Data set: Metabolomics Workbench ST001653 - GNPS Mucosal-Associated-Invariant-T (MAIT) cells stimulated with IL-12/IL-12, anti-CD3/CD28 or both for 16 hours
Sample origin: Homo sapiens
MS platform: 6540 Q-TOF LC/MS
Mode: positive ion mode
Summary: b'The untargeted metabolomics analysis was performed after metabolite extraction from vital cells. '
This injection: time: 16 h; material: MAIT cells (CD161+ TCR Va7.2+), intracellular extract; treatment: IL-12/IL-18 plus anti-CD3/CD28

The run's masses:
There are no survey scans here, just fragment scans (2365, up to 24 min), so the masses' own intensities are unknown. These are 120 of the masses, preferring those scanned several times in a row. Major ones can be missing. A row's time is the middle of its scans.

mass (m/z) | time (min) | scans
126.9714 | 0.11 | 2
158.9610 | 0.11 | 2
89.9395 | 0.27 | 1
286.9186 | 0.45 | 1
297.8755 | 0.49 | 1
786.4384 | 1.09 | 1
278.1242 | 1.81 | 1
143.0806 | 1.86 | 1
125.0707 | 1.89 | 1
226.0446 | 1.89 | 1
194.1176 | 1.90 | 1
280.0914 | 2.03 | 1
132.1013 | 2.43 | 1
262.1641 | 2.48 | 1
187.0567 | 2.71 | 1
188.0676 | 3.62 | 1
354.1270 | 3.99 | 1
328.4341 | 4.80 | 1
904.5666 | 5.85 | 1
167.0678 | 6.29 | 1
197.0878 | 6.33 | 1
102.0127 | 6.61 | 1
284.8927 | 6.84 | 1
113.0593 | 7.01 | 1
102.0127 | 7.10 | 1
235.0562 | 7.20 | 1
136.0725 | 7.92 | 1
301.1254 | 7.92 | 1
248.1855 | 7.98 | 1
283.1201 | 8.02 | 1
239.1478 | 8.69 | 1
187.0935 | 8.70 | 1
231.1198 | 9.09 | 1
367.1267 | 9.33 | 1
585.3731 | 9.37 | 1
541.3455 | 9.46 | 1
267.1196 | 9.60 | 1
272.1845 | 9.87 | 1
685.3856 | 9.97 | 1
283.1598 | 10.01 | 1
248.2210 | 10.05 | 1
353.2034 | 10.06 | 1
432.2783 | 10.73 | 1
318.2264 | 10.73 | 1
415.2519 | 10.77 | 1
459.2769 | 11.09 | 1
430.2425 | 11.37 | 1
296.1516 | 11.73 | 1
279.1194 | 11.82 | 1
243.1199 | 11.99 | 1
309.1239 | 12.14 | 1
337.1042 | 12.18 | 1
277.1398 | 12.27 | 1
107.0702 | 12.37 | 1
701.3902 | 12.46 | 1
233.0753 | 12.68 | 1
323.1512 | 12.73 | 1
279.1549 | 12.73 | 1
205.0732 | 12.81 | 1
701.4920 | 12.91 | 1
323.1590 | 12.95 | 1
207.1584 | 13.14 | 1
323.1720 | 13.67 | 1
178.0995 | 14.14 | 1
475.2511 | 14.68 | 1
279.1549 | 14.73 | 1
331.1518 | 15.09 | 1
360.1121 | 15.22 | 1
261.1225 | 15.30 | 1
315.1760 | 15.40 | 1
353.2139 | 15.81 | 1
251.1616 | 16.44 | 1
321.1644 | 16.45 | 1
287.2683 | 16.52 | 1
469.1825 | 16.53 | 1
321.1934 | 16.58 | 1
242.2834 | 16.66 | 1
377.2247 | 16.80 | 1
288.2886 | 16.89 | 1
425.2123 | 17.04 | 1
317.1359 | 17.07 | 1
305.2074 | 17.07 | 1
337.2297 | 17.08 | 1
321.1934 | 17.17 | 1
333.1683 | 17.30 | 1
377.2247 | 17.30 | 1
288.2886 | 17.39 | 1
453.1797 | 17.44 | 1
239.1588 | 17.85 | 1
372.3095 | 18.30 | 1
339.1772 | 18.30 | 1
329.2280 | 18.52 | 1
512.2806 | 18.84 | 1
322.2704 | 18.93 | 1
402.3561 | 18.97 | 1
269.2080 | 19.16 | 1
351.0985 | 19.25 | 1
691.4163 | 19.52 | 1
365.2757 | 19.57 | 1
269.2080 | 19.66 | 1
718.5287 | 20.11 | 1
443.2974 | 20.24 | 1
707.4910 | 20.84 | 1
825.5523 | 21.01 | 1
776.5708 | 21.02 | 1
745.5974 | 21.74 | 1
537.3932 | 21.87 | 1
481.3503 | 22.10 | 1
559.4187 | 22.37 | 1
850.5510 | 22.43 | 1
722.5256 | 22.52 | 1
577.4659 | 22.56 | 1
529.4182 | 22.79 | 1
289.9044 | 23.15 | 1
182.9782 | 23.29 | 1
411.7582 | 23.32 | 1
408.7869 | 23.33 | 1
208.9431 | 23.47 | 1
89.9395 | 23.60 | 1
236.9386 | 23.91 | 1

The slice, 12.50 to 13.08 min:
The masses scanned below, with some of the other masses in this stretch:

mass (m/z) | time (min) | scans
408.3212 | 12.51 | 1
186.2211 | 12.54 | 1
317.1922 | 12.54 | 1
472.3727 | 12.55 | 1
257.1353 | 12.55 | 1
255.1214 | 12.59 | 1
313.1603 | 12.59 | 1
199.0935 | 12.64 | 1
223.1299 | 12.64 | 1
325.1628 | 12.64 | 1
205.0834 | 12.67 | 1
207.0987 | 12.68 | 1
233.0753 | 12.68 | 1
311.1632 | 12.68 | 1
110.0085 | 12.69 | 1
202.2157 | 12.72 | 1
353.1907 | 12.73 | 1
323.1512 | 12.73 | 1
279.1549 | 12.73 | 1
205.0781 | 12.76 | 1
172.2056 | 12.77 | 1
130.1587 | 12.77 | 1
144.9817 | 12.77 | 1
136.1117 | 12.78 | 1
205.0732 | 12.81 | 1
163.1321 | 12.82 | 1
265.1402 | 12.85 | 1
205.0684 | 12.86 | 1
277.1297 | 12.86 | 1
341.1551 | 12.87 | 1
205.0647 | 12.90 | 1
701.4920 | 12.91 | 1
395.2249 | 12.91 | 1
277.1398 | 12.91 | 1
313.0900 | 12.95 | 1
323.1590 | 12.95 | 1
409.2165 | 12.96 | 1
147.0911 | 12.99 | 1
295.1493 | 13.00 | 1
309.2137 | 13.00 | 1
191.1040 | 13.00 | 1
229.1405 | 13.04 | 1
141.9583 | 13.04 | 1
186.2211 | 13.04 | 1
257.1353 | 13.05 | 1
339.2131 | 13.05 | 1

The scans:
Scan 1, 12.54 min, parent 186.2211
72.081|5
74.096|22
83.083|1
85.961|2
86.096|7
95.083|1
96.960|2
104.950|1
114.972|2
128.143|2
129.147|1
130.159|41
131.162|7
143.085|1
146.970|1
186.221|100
Ion formula C12H28N+; adduct and structure open. Confidence 0.99. Class: Organonitrogen compounds.
Peak formulas, by exact mass: m/z 72.081 C4H10N+ | m/z 74.096 C4H12N+ | m/z 86.096 C5H12N+ | m/z 128.143 C8H18N+ (loss of C4H10) | m/z 130.159 C8H20N+ (loss of C4H8) | m/z 186.221 C12H28N+ precursor

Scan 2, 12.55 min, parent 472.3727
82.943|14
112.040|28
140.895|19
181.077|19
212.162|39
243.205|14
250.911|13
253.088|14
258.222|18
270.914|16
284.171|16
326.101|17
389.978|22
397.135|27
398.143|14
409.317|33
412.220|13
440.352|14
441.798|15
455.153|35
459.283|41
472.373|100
Unknown.

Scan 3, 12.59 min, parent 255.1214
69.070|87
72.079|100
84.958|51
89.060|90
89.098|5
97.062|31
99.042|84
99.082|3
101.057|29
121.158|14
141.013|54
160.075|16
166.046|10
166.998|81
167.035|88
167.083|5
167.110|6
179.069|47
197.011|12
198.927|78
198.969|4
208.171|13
Not annotated.

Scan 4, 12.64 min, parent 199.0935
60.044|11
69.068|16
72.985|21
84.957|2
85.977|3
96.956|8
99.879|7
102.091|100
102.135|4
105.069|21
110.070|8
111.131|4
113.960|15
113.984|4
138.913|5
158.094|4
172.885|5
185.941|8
Unknown.

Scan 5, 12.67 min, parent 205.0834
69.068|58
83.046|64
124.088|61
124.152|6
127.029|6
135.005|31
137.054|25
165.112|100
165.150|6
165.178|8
Best ion formula, uncertain: C10H14NaO3+. Some main peaks are unassigned, so the spectrum may be mixed.

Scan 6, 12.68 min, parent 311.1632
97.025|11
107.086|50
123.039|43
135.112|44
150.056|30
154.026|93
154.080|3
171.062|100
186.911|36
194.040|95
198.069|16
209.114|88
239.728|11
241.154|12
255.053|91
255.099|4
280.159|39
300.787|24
Not annotated.

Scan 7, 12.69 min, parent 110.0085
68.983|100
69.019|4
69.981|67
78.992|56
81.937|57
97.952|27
Likely inorganic or metal-containing ion. Confidence 0.80.

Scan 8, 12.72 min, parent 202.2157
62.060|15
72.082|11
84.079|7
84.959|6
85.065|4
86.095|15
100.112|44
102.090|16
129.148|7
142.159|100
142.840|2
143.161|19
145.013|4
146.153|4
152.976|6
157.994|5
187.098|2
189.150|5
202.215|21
Best ion formula, uncertain: C12H28NO+. This spectrum alone may not be enough to confirm it. Confidence 0.68.
Peak formulas, by exact mass: m/z 62.060 C2H8NO+ | m/z 100.112 C6H14N+ | m/z 102.090 C5H12NO+ | m/z 142.159 C9H20N+ (loss of C3H8O) | m/z 202.215 C12H28NO+ precursor

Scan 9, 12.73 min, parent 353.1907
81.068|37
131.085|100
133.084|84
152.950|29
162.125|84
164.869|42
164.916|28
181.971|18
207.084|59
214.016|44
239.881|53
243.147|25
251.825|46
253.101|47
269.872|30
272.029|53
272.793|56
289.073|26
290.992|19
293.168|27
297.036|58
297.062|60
Precursor loses C2H4O2 to 293.168.

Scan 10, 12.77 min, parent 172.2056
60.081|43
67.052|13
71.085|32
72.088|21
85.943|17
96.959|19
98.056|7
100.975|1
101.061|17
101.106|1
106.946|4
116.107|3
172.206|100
C11H26N+; most likely C11H25N as [M+H]+. No structure assigned.

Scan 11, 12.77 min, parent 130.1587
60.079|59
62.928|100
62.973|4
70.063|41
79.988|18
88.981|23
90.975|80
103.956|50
Best ion formula, uncertain: C8H20N+. Some main peaks are unassigned, so the spectrum may be mixed.

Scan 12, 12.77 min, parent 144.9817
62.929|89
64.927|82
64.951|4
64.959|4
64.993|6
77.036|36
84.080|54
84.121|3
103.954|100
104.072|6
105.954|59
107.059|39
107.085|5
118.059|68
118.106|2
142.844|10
Likely inorganic or metal-containing ion. This scan alone may not settle the call. Confidence 0.72.

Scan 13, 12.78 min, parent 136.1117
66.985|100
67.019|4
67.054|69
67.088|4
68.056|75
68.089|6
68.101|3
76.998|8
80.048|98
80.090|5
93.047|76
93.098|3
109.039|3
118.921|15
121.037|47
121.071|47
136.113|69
Precursor loses C4H8 to 80.048.

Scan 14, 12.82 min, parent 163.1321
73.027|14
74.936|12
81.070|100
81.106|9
C8H19O3+; most likely C8H18O3 as [M+H]+. No structure assigned. Confidence 0.82.
Peak formulas, by exact mass: m/z 81.070 C6H9+

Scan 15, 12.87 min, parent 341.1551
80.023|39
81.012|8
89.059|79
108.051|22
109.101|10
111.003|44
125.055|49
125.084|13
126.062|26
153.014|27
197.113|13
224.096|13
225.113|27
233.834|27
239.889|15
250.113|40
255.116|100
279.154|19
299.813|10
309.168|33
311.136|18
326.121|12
Not annotated.

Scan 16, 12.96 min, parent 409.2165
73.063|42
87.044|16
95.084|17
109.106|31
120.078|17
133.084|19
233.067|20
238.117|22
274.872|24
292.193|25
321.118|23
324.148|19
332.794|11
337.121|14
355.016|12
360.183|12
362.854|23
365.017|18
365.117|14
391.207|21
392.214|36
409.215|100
Precursor loses H2O to 391.207.

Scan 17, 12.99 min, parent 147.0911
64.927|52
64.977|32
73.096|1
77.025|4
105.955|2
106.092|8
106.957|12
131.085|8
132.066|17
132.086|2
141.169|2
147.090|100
No confident match or formula.

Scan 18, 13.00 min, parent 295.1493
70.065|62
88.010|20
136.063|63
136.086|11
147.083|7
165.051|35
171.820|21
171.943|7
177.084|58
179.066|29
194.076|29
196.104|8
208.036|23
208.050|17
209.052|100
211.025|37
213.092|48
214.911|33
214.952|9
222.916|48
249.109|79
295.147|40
Unassigned.

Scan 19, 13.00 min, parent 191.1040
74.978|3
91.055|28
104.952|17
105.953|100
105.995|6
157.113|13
Best ion formula, uncertain: C10H16NaO2+. This scan alone may not settle the call. Some main peaks are unassigned, so the spectrum may be mixed.

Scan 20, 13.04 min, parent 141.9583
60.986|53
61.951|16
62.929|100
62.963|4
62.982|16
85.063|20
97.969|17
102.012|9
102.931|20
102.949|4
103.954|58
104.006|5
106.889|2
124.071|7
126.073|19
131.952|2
Likely inorganic or metal-containing ion. Confidence 0.80.

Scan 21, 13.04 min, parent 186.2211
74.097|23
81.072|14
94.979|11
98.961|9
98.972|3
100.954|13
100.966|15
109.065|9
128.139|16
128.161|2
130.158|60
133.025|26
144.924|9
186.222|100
Ion formula C12H28N+; adduct and structure open.

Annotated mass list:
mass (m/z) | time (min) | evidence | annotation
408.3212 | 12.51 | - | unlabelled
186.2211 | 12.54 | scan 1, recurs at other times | C12H28N+ (perhaps background, or a peak's tail)
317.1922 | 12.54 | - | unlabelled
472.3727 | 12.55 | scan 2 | unlabelled
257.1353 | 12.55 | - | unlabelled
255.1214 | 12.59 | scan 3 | unlabelled
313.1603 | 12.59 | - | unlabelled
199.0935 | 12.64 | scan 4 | unlabelled
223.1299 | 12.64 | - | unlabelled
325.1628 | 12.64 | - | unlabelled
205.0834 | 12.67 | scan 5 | tentatively C10H14NaO3+ (the spectrum may be mixed)
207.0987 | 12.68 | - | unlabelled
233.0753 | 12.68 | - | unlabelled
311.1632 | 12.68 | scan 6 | unlabelled
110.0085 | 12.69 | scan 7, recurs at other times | probably an inorganic or metal-containing ion (perhaps background, or a peak's tail)
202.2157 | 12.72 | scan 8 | tentatively C12H28NO+
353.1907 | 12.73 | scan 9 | unlabelled
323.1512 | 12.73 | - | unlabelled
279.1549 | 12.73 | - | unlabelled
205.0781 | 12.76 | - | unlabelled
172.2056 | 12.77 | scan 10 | probably C11H25N [M+H]+
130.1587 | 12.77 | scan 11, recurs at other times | tentatively C8H20N+ (the spectrum may be mixed) (perhaps background, or a peak's tail)
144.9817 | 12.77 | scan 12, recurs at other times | probably an inorganic or metal-containing ion (perhaps background, or a peak's tail)
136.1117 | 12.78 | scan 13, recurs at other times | unlabelled (perhaps background, or a peak's tail)
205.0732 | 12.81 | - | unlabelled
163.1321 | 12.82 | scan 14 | probably C8H18O3 [M+H]+
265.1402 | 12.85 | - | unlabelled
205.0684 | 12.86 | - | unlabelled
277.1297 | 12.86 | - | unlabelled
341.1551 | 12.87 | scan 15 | unlabelled
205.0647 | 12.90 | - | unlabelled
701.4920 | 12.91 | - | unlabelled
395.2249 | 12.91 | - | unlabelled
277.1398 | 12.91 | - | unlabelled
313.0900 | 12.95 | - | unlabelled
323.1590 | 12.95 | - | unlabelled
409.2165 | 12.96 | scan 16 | unlabelled
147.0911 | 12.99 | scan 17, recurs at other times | unlabelled (perhaps background, or a peak's tail)
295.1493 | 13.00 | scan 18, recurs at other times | unlabelled (perhaps background, or a peak's tail)
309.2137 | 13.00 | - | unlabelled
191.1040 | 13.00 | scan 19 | tentatively C10H16NaO2+ (the spectrum may be mixed)
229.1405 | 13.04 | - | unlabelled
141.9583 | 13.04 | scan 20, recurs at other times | probably an inorganic or metal-containing ion (perhaps background, or a peak's tail)
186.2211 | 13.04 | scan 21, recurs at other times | probably C12H28N+ (perhaps background, or a peak's tail)
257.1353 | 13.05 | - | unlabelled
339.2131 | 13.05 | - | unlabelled